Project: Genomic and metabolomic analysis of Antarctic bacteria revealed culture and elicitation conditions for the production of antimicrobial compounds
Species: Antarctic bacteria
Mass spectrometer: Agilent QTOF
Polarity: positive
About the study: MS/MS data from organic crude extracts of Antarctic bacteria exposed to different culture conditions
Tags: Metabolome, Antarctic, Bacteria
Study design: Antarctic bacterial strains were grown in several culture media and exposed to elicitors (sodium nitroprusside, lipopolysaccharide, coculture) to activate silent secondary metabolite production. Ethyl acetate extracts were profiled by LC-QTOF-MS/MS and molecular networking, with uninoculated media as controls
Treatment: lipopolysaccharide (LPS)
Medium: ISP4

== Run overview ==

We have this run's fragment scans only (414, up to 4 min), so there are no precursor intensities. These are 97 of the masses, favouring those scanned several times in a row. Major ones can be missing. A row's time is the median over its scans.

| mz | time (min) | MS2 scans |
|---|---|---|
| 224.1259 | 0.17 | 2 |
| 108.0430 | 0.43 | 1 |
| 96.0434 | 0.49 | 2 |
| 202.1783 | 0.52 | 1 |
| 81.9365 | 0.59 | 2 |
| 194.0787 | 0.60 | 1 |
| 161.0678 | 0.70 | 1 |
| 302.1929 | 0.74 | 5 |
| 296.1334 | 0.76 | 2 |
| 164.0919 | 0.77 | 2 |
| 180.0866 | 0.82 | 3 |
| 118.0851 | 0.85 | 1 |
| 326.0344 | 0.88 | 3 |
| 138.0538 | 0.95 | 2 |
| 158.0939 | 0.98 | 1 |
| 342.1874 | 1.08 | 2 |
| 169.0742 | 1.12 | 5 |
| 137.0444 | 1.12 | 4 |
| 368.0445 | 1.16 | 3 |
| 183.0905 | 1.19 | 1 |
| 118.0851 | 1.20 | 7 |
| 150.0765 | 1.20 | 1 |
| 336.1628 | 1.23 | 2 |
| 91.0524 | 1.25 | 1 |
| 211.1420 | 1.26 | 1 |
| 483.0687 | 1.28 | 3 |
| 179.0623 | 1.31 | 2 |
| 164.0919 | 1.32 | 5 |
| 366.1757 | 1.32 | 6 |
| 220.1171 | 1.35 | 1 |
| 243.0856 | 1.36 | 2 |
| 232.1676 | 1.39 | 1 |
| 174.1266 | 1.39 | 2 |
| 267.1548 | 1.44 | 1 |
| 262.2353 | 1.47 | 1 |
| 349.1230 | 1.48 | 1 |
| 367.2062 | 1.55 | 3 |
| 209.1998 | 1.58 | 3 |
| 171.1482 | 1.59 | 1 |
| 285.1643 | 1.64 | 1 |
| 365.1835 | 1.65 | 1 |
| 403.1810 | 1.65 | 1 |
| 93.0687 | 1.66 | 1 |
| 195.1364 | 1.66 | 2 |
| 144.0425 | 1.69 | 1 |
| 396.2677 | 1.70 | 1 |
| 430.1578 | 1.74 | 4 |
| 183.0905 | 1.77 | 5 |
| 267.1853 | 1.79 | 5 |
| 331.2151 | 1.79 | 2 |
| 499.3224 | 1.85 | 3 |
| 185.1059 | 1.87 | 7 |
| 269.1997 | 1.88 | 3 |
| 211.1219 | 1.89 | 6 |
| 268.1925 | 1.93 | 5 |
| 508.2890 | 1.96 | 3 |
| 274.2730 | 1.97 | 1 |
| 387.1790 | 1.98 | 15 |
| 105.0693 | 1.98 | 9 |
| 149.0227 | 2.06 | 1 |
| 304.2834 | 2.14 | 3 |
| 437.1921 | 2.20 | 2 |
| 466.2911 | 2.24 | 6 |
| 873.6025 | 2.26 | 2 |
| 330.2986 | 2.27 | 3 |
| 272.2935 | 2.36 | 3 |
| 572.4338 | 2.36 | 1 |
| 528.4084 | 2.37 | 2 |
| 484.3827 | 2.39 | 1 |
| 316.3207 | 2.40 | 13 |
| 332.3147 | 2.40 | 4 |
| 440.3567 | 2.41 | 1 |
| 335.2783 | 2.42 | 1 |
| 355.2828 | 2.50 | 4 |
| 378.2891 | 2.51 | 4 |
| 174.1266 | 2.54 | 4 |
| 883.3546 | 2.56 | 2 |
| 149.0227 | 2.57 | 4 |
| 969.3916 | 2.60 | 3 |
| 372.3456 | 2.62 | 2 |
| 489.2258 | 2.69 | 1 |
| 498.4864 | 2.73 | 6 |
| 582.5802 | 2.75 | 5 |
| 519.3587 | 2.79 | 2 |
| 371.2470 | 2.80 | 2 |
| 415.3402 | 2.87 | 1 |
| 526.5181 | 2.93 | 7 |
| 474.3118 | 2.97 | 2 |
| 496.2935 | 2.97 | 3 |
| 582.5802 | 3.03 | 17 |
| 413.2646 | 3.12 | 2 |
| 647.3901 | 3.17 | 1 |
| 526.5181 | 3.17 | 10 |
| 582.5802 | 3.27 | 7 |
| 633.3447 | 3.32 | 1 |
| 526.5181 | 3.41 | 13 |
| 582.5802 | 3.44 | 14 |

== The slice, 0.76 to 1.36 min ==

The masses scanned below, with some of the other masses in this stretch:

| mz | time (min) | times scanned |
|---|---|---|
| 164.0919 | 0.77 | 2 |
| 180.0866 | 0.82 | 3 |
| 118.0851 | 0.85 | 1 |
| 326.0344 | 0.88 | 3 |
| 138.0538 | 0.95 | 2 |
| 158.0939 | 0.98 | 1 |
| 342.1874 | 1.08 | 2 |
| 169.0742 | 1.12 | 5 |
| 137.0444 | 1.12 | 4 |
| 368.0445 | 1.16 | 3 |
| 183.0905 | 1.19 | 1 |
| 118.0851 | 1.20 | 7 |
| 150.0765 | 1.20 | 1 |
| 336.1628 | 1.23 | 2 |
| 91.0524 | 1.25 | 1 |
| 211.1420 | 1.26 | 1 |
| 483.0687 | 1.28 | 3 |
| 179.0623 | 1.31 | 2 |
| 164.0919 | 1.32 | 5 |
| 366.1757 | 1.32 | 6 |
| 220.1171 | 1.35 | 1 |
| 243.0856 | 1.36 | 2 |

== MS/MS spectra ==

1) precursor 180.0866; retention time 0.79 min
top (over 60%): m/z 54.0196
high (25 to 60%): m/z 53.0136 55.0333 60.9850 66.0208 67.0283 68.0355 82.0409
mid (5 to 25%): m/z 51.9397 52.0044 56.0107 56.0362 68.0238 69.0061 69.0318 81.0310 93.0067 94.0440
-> C7H10N5O+; most likely C7H9N5O as [M+H]+. No structure assigned. Estimated probability 0.86.
Structure candidates for C7H9N5O [M+H]+, most likely first: CN(C)c1nc2nc[nH]c2c(=O)[nH]1 (0.12) | 1-(2-azidoimidazol-1-yl)-2-methylpropan-1-one, CC(C)C(=O)n1ccnc1N=[N+]=[N-] (0.10) | 1-methyl-2-(methylamino)-7H-purin-6-one, CNc1nc2nc[nH]c2c(=O)n1C (0.04) | none of these (0.74)
Fragment ions: m/z 53.0136 C2HN2+ | m/z 67.0283 C3H3N2+ | m/z 93.0067 C4HN2O+ (C3H9N3 lost)

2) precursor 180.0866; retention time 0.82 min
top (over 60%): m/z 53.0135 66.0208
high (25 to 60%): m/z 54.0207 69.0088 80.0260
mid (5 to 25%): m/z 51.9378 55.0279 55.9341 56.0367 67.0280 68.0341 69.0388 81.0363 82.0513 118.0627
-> C7H10N5O+; most likely C7H9N5O as [M+H]+. No structure assigned. Estimated probability 0.92.
Structure candidates, most likely first: 7-Ethyl-guanine, CC[n+]1c[nH]c2nc(N)[nH]c(=O)c21 as [M+H]+ (0.12) | CN(C)c1nc2nc[nH]c2c(=O)[nH]1 as [M+H]+ (0.10) | N2-Ethyl-guanine, CCNc1nc2nc[nH]c2c(=O)[nH]1 as [M+H]+ (0.03) | 2-amino-9-ethyl-1,7-dihydropurin-9-ium-6-one, CC[n+]1c[nH]c2c(=O)[nH]c(N)nc21 as [M+H]+ (0.03) | none of these (0.72)
Fragment ions: m/z 53.0135 C2HN2+ | m/z 55.0279 C2H3N2+ | m/z 67.0280 C3H3N2+ | m/z 69.0088 C2HN2O+

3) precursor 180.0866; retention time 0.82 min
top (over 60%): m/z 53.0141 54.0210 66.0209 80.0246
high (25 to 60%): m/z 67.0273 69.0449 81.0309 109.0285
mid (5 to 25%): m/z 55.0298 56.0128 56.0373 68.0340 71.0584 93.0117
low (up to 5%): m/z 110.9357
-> C7H10N5O+; most likely C7H9N5O as [M+H]+. No structure assigned. Estimated probability 0.91.
Structure candidates, most likely first: 7-Ethyl-guanine, CC[n+]1c[nH]c2nc(N)[nH]c(=O)c21 as [M+H]+ (0.12) | CN(C)c1nc2nc[nH]c2c(=O)[nH]1 as [M+H]+ (0.10) | N2-Ethyl-guanine, CCNc1nc2nc[nH]c2c(=O)[nH]1 as [M+H]+ (0.03) | 2-amino-9-ethyl-1,7-dihydropurin-9-ium-6-one, CC[n+]1c[nH]c2c(=O)[nH]c(N)nc21 as [M+H]+ (0.03) | none of these (0.72)
Fragment ions: m/z 53.0141 C2HN2+ | m/z 55.0298 C2H3N2+ | m/z 56.0128 C2H2NO+ | m/z 67.0273 C3H3N2+ | m/z 69.0449 C3H5N2+ | m/z 80.0246 C3H2N3+

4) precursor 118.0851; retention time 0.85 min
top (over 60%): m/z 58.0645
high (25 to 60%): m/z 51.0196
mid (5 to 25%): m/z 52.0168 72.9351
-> Ion formula C5H12NO2+; adduct and structure open. Estimated probability 0.97.
Fragment ions: m/z 52.0168 C3H2N+ | m/z 58.0645 C3H8N+ (C2H4O2 lost)

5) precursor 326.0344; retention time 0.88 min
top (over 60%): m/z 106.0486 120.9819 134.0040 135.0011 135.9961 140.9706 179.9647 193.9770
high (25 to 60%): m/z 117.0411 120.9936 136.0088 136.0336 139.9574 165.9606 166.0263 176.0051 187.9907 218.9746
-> Low-mass fragments fit 106.0486 C3H8NO3+. Tentative formulas, best first: C13H13ClN3O3S+, score 0.09. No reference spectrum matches.

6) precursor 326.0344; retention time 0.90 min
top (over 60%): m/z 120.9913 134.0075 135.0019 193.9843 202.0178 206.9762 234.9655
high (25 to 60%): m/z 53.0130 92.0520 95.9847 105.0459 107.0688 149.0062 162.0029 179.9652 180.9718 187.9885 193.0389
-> Low-mass fragments fit 107.0688 C4H11O3+, 53.0130 C2HN2+. Formula: undetermined. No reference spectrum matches.

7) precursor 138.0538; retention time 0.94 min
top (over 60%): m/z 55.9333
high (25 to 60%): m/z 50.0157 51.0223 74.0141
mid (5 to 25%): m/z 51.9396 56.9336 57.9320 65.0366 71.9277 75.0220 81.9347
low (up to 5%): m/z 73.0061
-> Ion formula C7H8NO2+; adduct and structure open. A better scan would help confirm this. Estimated probability 0.93.
Fragment ions: m/z 51.0223 C4H3+ (C3H5NO2 lost)

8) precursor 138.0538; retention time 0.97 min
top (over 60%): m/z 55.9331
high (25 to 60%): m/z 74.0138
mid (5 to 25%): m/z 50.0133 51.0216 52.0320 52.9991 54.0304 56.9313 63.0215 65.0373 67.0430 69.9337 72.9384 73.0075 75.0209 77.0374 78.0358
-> Ion formula probably C7H8NO2+. Much of the strong signal is not assigned to this ion.

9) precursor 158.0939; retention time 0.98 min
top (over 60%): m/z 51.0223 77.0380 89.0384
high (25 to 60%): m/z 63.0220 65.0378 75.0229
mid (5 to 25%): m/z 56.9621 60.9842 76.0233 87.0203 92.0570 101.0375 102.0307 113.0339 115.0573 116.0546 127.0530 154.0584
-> Mass differences fit CH5N to 127.0530, C4H8 to 102.0307. Formula: undetermined. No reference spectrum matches.

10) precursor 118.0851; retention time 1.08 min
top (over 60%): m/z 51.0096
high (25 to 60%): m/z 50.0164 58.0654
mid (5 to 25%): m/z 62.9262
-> Ion formula C5H12NO2+; adduct and structure open. A better scan would help confirm this.

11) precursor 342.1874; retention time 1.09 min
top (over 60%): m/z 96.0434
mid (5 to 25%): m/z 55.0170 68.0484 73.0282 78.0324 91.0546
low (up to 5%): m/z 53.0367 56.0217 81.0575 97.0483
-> Low-mass fragments fit 91.0546 C7H7+, 73.0282 C3H5O2+, 55.0170 C3H3O+. Formula: undetermined. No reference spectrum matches.

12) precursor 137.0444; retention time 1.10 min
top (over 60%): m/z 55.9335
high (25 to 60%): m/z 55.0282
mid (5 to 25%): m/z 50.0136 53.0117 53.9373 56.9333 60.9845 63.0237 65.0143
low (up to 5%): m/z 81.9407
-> Ion formula probably C5H5N4O+. Much of the strong signal is not assigned to this ion.

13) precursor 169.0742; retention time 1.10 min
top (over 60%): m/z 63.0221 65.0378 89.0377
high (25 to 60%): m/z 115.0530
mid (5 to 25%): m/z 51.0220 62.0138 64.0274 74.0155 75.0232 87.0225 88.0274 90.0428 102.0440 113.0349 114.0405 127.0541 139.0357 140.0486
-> Tentatively Norharman, c1ccc2c(c1)[nH]c1cnccc12 (C11H8N2, [M+H]+). Estimated probability 0.53.
Structure candidates for C11H8N2 [M+H]+, most likely first: Norharman, c1ccc2c(c1)[nH]c1cnccc12 (0.53) | C1=Cc2c[nH]c3cccc(c23)C=N1 (0.04) | none of these (0.43)
Fragment ions: m/z 51.0220 C4H3+ | m/z 63.0221 C5H3+ | m/z 65.0378 C5H5+ | m/z 89.0377 C7H5+ (C4H4N2 lost) | m/z 115.0530 C9H7+ (C2H2N2 lost) | m/z 127.0541 C10H7+ (CH2N2 lost) | m/z 140.0486 C10H6N+ (CH3N lost)

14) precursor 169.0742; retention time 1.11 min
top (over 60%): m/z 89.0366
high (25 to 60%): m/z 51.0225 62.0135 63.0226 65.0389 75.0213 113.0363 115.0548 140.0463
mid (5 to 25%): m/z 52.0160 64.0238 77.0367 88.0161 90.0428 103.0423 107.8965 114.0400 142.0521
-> Ion formula C11H9N2+; adduct and structure open. Much of the strong signal is not assigned to this ion.

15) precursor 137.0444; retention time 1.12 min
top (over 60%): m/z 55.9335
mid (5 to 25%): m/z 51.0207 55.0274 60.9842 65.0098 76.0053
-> Ion formula probably C5H5N4O+. Much of the strong signal is not assigned to this ion.

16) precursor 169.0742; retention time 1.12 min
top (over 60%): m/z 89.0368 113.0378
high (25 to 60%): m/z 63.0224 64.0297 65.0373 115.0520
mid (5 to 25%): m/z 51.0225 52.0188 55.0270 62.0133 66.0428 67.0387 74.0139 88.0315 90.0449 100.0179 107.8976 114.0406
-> C11H9N2+; most likely C11H8N2 as [M+H]+. No structure assigned. Estimated probability 0.94.
Structure candidates for C11H8N2 [M+H]+, most likely first: Norharman, c1ccc2c(c1)[nH]c1cnccc12 (0.09) | C1=Cc2c[nH]c3cccc(c23)C=N1 (0.08) | none of these (0.83)
Fragment ions: m/z 51.0225 C4H3+ | m/z 52.0188 C3H2N+ | m/z 63.0224 C5H3+ | m/z 65.0373 C5H5+ | m/z 89.0368 C7H5+ (C4H4N2 lost) | m/z 113.0378 C9H5+ (C2H4N2 lost)

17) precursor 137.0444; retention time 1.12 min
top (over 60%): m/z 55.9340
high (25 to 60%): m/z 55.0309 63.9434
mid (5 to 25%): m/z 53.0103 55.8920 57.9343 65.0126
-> C5H5N4O+; most likely C5H4N4O as [M+H]+. No structure assigned. Much of the strong signal is not assigned to this ion.

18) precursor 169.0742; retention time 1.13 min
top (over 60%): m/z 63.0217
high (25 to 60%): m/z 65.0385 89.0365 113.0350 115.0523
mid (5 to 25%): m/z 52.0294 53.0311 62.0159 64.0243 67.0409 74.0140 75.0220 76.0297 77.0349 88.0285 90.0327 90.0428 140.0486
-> Tentatively Norharman, c1ccc2c(c1)[nH]c1cnccc12 (C11H8N2, [M+H]+). Estimated probability 0.52.
Structure candidates for C11H8N2 [M+H]+, most likely first: Norharman, c1ccc2c(c1)[nH]c1cnccc12 (0.52) | C1=Cc2c[nH]c3cccc(c23)C=N1 (0.04) | none of these (0.44)
Fragment ions: m/z 63.0217 C5H3+ | m/z 65.0385 C5H5+ | m/z 90.0327 C6H4N+ (C5H5N lost) | m/z 115.0523 C9H7+ (C2H2N2 lost) | m/z 140.0486 C10H6N+ (CH3N lost)

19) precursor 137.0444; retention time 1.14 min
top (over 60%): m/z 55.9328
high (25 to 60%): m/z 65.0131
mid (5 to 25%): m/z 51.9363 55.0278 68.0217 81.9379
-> Ion formula probably C5H5N4O+. Much of the strong signal is not assigned to this ion.

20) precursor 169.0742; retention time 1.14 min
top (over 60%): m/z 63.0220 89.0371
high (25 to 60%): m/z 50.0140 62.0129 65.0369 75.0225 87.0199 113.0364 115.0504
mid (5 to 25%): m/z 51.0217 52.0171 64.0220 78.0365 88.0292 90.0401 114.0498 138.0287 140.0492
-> C11H9N2+; most likely C11H8N2 as [M+H]+. No structure assigned. A better scan would help confirm this. Estimated probability 0.93.
Structure candidates for C11H8N2 [M+H]+, most likely first: Norharman, c1ccc2c(c1)[nH]c1cnccc12 (0.48) | C1=Cc2c[nH]c3cccc(c23)C=N1 (0.04) | none of these (0.48)
Fragment ions: m/z 51.0217 C4H3+ | m/z 52.0171 C3H2N+ | m/z 63.0220 C5H3+ | m/z 65.0369 C5H5+ | m/z 89.0371 C7H5+ (C4H4N2 lost) | m/z 140.0492 C10H6N+ (CH3N lost)

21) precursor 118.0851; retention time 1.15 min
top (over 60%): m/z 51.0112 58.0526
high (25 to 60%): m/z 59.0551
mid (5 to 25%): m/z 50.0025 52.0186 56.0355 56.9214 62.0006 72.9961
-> Ion formula C5H12NO2+; adduct and structure open. A better scan would help confirm this. Much of the strong signal is not assigned to this ion.

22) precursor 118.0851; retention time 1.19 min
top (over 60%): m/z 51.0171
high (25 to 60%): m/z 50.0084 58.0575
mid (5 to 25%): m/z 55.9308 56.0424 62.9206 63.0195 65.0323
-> Ion formula C5H12NO2+; adduct and structure open. A better scan would help confirm this. Much of the strong signal is not assigned to this ion.

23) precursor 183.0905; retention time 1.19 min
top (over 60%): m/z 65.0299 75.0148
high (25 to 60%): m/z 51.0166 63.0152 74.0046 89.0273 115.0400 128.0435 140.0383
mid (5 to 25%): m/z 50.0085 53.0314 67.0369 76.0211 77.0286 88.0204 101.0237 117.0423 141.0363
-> Ion formula C12H11N2+; adduct and structure open. A better scan would help confirm this. Much of the strong signal is not assigned to this ion.

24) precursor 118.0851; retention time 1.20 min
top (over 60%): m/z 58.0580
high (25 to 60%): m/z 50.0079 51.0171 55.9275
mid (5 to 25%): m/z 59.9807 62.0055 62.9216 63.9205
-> Ion formula probably C5H12NO2+. Much of the strong signal is not assigned to this ion.

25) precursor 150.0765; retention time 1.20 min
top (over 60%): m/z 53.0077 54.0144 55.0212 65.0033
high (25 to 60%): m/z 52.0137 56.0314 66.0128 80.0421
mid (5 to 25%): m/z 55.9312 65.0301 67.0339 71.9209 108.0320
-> C6H8N5+; most likely C6H7N5 as [M+H]+. No structure assigned. Much of the strong signal is not assigned to this ion.

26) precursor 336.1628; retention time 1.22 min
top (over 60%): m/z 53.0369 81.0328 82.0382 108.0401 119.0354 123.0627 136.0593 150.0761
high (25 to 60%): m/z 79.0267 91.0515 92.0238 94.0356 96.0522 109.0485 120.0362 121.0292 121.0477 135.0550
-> Ion formula probably C15H22N5O4+. A better scan would help confirm this. Estimated probability 0.79.
Fragment ions: m/z 53.0369 C4H5+ | m/z 81.0328 C5H5O+ | m/z 82.0382 C3H4N3+ | m/z 91.0515 C2H7N2O2+ | m/z 92.0238 C4H2N3+ | m/z 109.0485 C3H9O4+ | m/z 119.0354 C5H3N4+ | m/z 121.0292 C7H5O2+ | m/z 135.0550 C7H7N2O+ | m/z 136.0593 C4H10NO4+

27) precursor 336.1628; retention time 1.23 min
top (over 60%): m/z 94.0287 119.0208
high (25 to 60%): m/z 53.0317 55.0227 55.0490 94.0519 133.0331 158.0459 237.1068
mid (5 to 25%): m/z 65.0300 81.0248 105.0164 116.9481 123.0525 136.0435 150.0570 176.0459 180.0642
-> Ion formula probably C15H22N5O4+. A better scan would help confirm this. Estimated probability 0.81.
Fragment ions: m/z 94.0287 C5H4NO+ | m/z 176.0459 C8H6N3O2+ | m/z 180.0642 C9H10NO3+

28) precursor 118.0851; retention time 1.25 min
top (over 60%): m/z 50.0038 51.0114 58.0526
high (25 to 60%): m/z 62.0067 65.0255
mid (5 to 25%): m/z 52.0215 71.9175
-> Ion formula probably C5H12NO2+.

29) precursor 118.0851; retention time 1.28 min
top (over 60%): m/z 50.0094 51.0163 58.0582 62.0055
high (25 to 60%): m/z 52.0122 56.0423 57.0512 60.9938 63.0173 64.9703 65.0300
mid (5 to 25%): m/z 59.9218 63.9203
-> Ion formula C5H12NO2+; adduct and structure open. A better scan would help confirm this. Much of the strong signal is not assigned to this ion.

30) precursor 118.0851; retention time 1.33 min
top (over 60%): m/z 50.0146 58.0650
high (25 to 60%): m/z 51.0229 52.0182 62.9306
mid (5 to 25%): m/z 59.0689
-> Ion formula C5H12NO2+; adduct and structure open. Estimated probability 0.96.
Fragment ions: m/z 51.0229 C4H3+ | m/z 52.0182 C3H2N+ | m/z 58.0650 C3H8N+ (C2H4O2 lost)

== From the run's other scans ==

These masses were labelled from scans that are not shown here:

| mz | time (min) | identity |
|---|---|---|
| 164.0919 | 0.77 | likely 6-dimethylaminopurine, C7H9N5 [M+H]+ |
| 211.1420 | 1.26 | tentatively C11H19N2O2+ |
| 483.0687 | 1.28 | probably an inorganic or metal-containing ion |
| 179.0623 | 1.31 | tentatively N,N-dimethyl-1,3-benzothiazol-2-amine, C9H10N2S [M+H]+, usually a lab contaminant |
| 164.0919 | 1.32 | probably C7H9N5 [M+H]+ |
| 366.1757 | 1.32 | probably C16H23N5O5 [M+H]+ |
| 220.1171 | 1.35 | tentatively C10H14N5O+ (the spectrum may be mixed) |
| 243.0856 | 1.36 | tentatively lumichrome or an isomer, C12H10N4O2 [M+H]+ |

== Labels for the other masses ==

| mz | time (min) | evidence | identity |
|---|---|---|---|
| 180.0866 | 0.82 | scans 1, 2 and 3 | probably C7H9N5O [M+H]+ |
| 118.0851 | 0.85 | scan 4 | C5H12NO2+ |
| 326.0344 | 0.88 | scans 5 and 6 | unknown |
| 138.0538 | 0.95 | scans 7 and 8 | probably C7H8NO2+ |
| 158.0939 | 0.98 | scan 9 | unknown |
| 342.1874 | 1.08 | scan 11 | unknown |
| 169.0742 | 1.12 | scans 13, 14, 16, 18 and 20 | tentatively Norharman, C11H8N2 [M+H]+ |
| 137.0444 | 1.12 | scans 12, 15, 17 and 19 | probably C5H4N4O [M+H]+ (the spectrum may be mixed) |
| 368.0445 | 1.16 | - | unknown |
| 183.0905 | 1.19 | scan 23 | probably C12H11N2+ (the spectrum may be mixed) |
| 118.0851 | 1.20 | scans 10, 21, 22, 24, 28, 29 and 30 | probably C5H12NO2+ |
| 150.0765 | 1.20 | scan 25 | probably C6H7N5 [M+H]+ (the spectrum may be mixed) |
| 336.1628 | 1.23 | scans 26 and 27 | tentatively C15H22N5O4+ |
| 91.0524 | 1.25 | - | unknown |